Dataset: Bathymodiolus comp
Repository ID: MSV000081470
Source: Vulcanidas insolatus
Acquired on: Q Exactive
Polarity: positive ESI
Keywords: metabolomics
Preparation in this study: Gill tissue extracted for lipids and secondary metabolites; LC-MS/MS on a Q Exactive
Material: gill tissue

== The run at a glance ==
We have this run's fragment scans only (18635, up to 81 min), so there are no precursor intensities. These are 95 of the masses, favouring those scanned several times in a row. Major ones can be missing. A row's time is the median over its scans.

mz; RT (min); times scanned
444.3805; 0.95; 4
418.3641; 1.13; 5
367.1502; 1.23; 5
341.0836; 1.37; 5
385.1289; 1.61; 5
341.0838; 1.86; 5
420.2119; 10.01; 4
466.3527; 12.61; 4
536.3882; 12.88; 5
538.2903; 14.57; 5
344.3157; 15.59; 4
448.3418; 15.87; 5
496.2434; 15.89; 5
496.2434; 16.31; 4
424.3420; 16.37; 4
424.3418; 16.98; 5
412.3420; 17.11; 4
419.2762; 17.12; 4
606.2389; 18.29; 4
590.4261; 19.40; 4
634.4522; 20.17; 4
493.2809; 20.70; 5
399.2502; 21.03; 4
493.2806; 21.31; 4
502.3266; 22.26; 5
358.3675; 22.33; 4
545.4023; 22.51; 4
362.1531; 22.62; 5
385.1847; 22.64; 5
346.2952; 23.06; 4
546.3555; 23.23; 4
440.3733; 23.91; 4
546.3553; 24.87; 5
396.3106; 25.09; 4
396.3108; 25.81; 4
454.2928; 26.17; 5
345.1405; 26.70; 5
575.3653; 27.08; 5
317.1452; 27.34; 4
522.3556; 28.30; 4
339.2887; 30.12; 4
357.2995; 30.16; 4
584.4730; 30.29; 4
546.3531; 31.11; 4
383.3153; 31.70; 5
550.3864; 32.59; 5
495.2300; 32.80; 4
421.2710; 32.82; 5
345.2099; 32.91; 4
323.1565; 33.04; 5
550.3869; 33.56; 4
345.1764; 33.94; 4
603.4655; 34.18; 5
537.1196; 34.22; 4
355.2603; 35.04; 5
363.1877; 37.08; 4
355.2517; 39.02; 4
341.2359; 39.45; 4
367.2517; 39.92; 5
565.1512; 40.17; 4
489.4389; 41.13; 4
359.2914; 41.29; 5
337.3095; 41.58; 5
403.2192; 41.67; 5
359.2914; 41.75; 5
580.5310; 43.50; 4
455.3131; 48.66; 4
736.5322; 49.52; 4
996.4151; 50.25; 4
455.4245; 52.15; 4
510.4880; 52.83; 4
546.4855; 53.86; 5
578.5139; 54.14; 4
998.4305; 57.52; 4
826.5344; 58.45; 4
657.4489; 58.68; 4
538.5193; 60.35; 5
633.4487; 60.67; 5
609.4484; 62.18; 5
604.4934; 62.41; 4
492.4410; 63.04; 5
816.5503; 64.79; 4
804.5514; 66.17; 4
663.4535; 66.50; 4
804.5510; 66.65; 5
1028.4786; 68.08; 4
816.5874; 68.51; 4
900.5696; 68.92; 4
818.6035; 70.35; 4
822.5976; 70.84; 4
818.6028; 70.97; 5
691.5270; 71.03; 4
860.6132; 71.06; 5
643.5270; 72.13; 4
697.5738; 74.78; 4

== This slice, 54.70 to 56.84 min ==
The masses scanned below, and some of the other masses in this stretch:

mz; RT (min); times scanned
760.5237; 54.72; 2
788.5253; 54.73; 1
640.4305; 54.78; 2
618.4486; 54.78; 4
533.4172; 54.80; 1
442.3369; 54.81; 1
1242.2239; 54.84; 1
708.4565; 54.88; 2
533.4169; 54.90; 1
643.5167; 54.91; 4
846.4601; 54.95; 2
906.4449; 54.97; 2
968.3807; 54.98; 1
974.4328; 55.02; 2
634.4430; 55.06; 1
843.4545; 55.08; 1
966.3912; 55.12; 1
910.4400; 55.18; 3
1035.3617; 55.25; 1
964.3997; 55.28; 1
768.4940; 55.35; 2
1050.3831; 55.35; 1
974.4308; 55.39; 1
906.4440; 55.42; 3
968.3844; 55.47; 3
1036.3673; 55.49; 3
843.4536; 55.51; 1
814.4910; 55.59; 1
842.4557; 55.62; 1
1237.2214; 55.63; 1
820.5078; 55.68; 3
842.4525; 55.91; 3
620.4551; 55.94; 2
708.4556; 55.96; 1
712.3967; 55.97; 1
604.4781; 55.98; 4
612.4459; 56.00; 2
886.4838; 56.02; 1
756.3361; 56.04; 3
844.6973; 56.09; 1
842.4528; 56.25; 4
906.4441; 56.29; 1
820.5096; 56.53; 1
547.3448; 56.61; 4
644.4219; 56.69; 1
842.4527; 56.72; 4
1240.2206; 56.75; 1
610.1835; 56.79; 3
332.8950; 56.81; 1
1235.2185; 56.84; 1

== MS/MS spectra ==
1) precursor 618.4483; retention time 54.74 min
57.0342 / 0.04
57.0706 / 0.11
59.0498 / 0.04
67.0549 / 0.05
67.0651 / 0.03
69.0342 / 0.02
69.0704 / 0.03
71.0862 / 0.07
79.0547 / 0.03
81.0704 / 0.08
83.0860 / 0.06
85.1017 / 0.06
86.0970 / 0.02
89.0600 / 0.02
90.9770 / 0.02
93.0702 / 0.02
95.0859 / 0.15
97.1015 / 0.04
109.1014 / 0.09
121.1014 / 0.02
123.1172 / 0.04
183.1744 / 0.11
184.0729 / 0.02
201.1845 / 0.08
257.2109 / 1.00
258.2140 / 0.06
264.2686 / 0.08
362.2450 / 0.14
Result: The ion is C33H65NO7P+.

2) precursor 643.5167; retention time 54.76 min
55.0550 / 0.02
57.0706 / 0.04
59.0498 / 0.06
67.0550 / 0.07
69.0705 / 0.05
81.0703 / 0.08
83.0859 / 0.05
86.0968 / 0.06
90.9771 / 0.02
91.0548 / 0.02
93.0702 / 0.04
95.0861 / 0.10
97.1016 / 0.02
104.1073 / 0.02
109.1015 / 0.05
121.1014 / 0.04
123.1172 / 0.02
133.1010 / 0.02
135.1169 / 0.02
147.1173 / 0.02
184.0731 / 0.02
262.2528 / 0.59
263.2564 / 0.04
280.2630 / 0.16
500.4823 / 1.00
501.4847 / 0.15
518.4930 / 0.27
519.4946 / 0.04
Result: The ion is C36H72N2O5P+.

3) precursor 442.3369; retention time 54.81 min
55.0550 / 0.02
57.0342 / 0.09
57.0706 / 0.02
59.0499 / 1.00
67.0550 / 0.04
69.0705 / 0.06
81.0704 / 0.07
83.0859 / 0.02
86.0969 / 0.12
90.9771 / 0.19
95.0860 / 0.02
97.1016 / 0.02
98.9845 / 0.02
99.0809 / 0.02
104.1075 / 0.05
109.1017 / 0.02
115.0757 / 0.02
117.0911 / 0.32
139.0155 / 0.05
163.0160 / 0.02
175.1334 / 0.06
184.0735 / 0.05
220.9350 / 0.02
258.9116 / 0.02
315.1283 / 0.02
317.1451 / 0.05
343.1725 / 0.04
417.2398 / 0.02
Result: [M+NH4]+ of C21H44O8; probably PPG (7), CC(O)COC(C)COC(C)COC(C)COC(C)COC(C)COC(C)CO or a near isomer. (p = 0.90). Likely class: Organooxygen compounds.
Candidates for C21H44O8 [M+NH4]+, with the chance of each: PPG (7), CC(O)COC(C)COC(C)COC(C)COC(C)COC(C)COC(C)CO 33%; CC(O)COCC(C)OCC(C)OCC(C)OCC(C)OCC(C)OCC(C)O 6%; other 61%
Peak formulas, by exact mass: 57.0342 C3H5O+; 59.0499 C3H7O+; 67.0550 C5H7+; 69.0705 C5H9+; 81.0704 C6H9+; 117.0911 C6H13O2+; 175.1334 C9H19O3+

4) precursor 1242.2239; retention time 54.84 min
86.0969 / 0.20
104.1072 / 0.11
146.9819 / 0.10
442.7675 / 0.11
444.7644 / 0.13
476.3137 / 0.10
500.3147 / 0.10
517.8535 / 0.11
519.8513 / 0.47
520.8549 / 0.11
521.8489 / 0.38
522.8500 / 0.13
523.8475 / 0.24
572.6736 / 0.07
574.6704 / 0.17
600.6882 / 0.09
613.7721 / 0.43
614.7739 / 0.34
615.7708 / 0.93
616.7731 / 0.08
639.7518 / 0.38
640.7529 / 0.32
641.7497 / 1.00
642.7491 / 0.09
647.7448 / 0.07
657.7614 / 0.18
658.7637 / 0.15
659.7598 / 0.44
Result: Fragments with one fitting formula: 104.1072 C5H14NO+, 86.0969 C5H12N+.

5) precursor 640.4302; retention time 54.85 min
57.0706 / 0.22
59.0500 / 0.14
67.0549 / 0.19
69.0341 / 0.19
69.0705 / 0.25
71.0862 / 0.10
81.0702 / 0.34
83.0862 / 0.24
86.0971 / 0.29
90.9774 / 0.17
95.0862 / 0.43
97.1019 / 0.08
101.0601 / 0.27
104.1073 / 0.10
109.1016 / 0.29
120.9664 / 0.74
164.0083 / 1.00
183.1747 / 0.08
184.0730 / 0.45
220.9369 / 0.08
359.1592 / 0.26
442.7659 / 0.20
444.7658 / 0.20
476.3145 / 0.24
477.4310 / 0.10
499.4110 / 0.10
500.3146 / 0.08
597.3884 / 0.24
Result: The ion is C33H64NNaO7P+. (p = 0.98). Likely class: Glycerophospholipids.
Peak formulas, by exact mass: 57.0706 C4H9+; 59.0500 C3H7O+; 67.0549 C5H7+; 69.0341 C4H5O+; 69.0705 C5H9+; 71.0862 C5H11+; 81.0702 C6H9+; 83.0862 C6H11+; 86.0971 C5H12N+; 95.0862 C7H11+; 97.1019 C7H13+; 101.0601 C5H9O2+; 104.1073 C5H14NO+; 109.1016 C8H13+; 164.0083 C2H8NNaO4P+; 183.1747 C12H23O+; 476.3145 C24H47NO6P+; 477.4310 C31H57O3+; 500.3146 C26H47NO6P+

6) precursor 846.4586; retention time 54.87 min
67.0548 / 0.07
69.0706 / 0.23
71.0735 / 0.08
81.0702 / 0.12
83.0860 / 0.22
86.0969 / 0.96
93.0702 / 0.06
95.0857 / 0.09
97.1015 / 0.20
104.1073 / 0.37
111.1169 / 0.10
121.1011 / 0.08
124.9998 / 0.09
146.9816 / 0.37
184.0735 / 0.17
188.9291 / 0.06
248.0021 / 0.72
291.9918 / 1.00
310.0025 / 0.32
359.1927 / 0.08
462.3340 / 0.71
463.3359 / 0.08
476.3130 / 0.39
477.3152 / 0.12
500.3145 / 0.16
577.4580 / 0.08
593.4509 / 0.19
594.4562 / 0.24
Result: Fragments with one fitting formula: 121.1011 C9H13+, 111.1169 C8H15+, 104.1073 C5H14NO+, 97.1015 C7H13+, 95.0857 C7H11+, 93.0702 C7H9+, 86.0969 C5H12N+, 83.0860 C6H11+, 81.0702 C6H9+, 69.0706 C5H9+, 67.0548 C5H7+. Possible markers: 104.1073 (choline).

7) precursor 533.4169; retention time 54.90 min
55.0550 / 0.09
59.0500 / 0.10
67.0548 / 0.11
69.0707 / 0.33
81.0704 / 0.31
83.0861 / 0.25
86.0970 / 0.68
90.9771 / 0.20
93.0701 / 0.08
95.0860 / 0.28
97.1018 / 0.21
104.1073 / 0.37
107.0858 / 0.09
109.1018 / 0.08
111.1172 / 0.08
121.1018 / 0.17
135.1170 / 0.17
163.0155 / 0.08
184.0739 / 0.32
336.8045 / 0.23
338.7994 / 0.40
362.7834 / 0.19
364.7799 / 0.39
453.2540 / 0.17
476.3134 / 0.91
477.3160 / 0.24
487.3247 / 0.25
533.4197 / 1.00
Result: Fragments with one fitting formula: 135.1170 C10H15+, 121.1018 C9H13+, 111.1172 C8H15+, 109.1018 C8H13+, 107.0858 C8H11+, 104.1073 C5H14NO+, 97.1018 C7H13+, 95.0860 C7H11+, 93.0701 C7H9+, 86.0970 C5H12N+, 83.0861 C6H11+, 81.0704 C6H9+, 67.0548 C5H7+. Possible markers: 104.1073 (choline).

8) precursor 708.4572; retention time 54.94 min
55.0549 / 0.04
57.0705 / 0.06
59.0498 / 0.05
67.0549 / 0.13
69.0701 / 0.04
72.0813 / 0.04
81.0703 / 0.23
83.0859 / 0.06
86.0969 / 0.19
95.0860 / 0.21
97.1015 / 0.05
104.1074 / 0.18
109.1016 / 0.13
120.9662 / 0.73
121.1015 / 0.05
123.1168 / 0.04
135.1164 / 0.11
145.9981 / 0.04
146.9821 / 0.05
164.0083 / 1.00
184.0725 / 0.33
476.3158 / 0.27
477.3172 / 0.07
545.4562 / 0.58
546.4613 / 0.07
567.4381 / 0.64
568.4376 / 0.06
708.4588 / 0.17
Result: The ion is C37H68NNaO8P+. (p = 0.95).
Peak formulas, by exact mass: 55.0549 C4H7+; 57.0705 C4H9+; 59.0498 C3H7O+; 67.0549 C5H7+; 69.0701 C5H9+; 72.0813 C4H10N+; 81.0703 C6H9+; 83.0859 C6H11+; 86.0969 C5H12N+; 95.0860 C7H11+; 97.1015 C7H13+; 104.1074 C5H14NO+; 109.1016 C8H13+; 121.1015 C9H13+; 123.1168 C9H15+; 135.1164 C10H15+; 145.9981 C2H6NNaO3P+; 146.9821 C2H5NaO4P+; 164.0083 C2H8NNaO4P+; 476.3158 C24H47NO6P+; 545.4562 C33H62NaO4+; 568.4376 C36H58NO4+; 708.4588 C37H68NNaO8P+ precursor

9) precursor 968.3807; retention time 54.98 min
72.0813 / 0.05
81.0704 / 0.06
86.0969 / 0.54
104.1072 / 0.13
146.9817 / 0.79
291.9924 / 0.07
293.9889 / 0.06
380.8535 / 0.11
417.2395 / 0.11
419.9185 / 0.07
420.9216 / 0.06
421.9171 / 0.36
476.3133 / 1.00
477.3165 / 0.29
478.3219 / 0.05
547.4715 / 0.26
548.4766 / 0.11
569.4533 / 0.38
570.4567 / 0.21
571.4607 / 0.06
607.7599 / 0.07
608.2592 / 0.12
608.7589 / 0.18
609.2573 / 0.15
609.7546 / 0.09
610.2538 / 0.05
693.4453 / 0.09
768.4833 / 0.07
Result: Fragments with one fitting formula: 104.1072 C5H14NO+, 86.0969 C5H12N+, 81.0704 C6H9+.

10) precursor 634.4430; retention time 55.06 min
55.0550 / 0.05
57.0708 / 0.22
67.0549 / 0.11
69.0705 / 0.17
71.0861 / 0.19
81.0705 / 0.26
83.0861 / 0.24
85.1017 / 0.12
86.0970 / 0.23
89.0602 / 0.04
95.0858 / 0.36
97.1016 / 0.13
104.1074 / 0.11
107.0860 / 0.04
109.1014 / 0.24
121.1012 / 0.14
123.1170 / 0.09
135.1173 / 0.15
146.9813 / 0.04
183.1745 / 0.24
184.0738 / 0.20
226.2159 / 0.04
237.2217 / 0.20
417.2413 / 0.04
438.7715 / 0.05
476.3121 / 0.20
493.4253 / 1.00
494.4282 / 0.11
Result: The ion is C33H65NO8P+. (p = 1.00). Likely class: Glycerophospholipids.
Peak formulas, by exact mass: 55.0550 C4H7+; 57.0708 C4H9+; 67.0549 C5H7+; 69.0705 C5H9+; 71.0861 C5H11+; 81.0705 C6H9+; 83.0861 C6H11+; 85.1017 C6H13+; 86.0970 C5H12N+; 95.0858 C7H11+; 97.1016 C7H13+; 104.1074 C5H14NO+; 107.0860 C8H11+; 109.1014 C8H13+; 121.1012 C9H13+; 123.1170 C9H15+; 135.1173 C10H15+; 183.1745 C12H23O+; 184.0738 C5H15NO4P+; 237.2217 C16H29O+; 493.4253 C31H57O4+

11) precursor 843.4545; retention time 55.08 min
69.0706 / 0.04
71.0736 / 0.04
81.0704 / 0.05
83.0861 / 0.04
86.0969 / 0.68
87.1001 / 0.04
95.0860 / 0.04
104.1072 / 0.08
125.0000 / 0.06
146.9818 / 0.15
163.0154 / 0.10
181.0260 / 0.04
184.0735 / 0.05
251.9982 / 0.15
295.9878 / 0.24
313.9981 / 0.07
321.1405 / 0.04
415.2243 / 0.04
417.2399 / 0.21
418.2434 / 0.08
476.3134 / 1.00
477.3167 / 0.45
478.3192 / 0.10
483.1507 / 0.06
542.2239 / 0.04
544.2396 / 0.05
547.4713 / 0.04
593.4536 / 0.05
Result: Fragments with one fitting formula: 104.1072 C5H14NO+, 86.0969 C5H12N+.

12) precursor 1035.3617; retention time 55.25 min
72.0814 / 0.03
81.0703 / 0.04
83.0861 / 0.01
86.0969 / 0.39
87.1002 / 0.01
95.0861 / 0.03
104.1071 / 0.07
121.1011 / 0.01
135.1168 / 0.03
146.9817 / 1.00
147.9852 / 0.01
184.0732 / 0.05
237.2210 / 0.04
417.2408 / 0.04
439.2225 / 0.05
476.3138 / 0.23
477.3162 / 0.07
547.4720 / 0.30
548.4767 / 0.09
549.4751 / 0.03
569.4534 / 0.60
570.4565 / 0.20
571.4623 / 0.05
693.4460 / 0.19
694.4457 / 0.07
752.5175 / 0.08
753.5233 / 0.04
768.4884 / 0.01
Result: Fragments with one fitting formula: 104.1071 C5H14NO+, 86.0969 C5H12N+.

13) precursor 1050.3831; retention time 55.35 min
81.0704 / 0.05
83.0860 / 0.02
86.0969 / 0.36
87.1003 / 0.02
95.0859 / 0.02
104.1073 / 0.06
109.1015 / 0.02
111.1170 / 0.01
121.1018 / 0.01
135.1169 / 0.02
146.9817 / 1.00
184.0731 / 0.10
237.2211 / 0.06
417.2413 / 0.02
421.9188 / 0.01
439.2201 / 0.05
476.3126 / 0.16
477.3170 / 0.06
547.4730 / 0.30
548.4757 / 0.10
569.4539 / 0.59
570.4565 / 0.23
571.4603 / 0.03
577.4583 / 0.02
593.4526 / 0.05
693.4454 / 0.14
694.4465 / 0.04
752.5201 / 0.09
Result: Fragments with one fitting formula: 104.1073 C5H14NO+, 86.0969 C5H12N+.

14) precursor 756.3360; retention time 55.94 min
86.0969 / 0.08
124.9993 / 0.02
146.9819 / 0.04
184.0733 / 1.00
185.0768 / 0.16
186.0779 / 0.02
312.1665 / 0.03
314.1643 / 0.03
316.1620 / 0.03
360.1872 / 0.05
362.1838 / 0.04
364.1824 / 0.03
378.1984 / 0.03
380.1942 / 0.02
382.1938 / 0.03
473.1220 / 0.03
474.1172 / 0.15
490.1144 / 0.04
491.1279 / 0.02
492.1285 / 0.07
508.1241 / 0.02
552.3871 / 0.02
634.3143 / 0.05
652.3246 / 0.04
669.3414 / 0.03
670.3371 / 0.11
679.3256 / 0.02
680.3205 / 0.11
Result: Mass differences fit C3H2O3 to 670.3371. Fragments with one fitting formula: 86.0969 C5H12N+.

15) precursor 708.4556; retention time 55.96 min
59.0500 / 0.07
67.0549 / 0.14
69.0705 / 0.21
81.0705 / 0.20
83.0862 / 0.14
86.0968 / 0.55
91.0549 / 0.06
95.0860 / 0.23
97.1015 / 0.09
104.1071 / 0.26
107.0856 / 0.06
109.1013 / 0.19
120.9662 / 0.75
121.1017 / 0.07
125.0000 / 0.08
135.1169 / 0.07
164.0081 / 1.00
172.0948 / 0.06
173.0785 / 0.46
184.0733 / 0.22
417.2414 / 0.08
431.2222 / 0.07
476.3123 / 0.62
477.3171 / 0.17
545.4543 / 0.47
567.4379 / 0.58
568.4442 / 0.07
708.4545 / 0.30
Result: Tentative composition C37H68NNaO8P+. This scan alone may not settle the call. (p = 0.75).
Peak formulas, by exact mass: 59.0500 C3H7O+; 67.0549 C5H7+; 69.0705 C5H9+; 81.0705 C6H9+; 83.0862 C6H11+; 86.0968 C5H12N+; 91.0549 C7H7+; 95.0860 C7H11+; 97.1015 C7H13+; 104.1071 C5H14NO+; 107.0856 C8H11+; 109.1013 C8H13+; 121.1017 C9H13+; 135.1169 C10H15+; 164.0081 C2H8NNaO4P+; 172.0948 C6H15NNaO3+; 173.0785 C6H14NaO4+; 417.2414 C21H38O6P+; 431.2222 C21H36O7P+; 476.3123 C22H48NNaO6P+; 545.4543 C33H62NaO4+; 708.4545 C37H68NNaO8P+ precursor

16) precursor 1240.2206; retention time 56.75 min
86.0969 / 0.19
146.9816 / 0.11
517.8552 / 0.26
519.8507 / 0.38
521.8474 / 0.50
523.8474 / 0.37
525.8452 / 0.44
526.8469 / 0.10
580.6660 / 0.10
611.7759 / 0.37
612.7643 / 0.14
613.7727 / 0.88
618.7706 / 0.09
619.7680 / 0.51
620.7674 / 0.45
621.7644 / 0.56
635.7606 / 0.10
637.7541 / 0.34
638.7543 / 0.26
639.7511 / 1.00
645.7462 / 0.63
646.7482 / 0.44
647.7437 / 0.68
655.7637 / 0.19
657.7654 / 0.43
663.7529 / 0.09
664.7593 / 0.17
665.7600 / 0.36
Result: Fragments with one fitting formula: 86.0969 C5H12N+. Possible markers: 86.0969 (leucine or isoleucine immonium).

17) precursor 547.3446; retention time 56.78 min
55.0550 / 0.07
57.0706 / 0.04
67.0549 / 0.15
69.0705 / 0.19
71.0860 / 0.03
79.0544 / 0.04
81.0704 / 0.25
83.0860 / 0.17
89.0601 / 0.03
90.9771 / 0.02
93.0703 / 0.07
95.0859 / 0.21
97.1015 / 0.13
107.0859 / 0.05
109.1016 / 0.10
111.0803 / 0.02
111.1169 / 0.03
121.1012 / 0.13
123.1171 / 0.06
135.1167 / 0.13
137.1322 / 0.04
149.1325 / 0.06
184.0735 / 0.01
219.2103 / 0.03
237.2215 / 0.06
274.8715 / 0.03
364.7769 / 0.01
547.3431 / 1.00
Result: Fragments with one fitting formula: 149.1325 C11H17+, 123.1171 C9H15+, 121.1012 C9H13+, 111.1169 C8H15+, 111.0803 C7H11O+, 109.1016 C8H13+, 107.0859 C8H11+, 97.1015 C7H13+, 95.0859 C7H11+, 93.0703 C7H9+, 89.0601 C4H9O2+, 83.0860 C6H11+, 81.0704 C6H9+, 79.0544 C6H7+, 71.0860 C5H11+, 69.0705 C5H9+, 67.0549 C5H7+.

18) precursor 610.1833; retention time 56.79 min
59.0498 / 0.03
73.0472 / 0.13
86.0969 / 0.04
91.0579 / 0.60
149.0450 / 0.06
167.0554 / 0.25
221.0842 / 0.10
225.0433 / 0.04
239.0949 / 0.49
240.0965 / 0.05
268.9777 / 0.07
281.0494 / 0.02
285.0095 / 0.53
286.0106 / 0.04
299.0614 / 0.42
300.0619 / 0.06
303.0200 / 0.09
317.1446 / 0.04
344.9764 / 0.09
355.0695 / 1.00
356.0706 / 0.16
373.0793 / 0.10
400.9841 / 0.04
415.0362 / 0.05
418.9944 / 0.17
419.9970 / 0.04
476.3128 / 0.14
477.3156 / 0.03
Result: Reads as siloxane background ion. (p = 0.95)

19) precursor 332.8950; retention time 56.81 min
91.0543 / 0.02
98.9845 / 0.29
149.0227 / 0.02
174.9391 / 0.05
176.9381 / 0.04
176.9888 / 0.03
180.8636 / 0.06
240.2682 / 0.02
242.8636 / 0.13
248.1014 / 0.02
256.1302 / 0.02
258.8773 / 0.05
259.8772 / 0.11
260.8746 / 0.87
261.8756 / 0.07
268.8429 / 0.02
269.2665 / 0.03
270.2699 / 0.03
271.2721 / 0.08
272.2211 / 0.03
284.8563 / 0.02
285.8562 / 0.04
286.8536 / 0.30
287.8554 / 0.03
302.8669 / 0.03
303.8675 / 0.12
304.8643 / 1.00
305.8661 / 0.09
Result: Reads as inorganic or metal-containing ion. (p = 0.80)

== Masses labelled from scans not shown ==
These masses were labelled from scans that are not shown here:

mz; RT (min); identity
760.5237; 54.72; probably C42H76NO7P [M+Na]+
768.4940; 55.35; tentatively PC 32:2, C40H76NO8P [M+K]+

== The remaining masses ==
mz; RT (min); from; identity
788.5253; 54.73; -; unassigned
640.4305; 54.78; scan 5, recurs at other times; C33H64NNaO7P+ (perhaps background, or a peak's tail)
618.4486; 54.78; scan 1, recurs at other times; probably C33H65NO7P+ (perhaps background, or a peak's tail)
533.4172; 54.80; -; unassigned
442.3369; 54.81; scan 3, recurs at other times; likely PPG (7) or an isomer, C21H44O8 [M+NH4]+, usually a lab contaminant (perhaps background, or a peak's tail)
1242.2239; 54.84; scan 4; unassigned
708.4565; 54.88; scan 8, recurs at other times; C37H68NNaO8P+ (perhaps background, or a peak's tail)
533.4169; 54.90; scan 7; unassigned
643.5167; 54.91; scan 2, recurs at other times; probably C36H72N2O5P+ (perhaps background, or a peak's tail)
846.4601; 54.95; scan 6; unassigned
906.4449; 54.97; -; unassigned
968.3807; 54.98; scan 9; unassigned
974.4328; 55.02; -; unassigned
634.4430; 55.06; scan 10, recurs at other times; C33H65NO8P+ (perhaps background, or a peak's tail)
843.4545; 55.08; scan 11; unassigned
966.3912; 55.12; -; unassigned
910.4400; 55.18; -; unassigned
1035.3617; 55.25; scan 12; unassigned
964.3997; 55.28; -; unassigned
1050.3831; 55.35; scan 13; unassigned
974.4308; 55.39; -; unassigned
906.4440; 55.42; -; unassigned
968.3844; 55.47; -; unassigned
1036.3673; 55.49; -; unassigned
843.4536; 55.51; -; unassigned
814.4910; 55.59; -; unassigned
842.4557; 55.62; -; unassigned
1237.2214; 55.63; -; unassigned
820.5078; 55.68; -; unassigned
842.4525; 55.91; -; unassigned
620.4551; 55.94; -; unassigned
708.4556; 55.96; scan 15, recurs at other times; tentatively C37H68NNaO8P+ (perhaps background, or a peak's tail)
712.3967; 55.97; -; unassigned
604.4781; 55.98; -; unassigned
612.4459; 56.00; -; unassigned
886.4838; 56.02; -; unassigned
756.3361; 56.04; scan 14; unassigned
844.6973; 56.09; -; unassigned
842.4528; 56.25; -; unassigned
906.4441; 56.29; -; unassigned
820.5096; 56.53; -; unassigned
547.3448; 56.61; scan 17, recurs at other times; unassigned (perhaps background, or a peak's tail)
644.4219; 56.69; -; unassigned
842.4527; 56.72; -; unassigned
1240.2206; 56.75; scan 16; unassigned
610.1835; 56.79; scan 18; probably a siloxane background ion
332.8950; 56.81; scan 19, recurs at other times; probably an inorganic or metal-containing ion (perhaps background, or a peak's tail)
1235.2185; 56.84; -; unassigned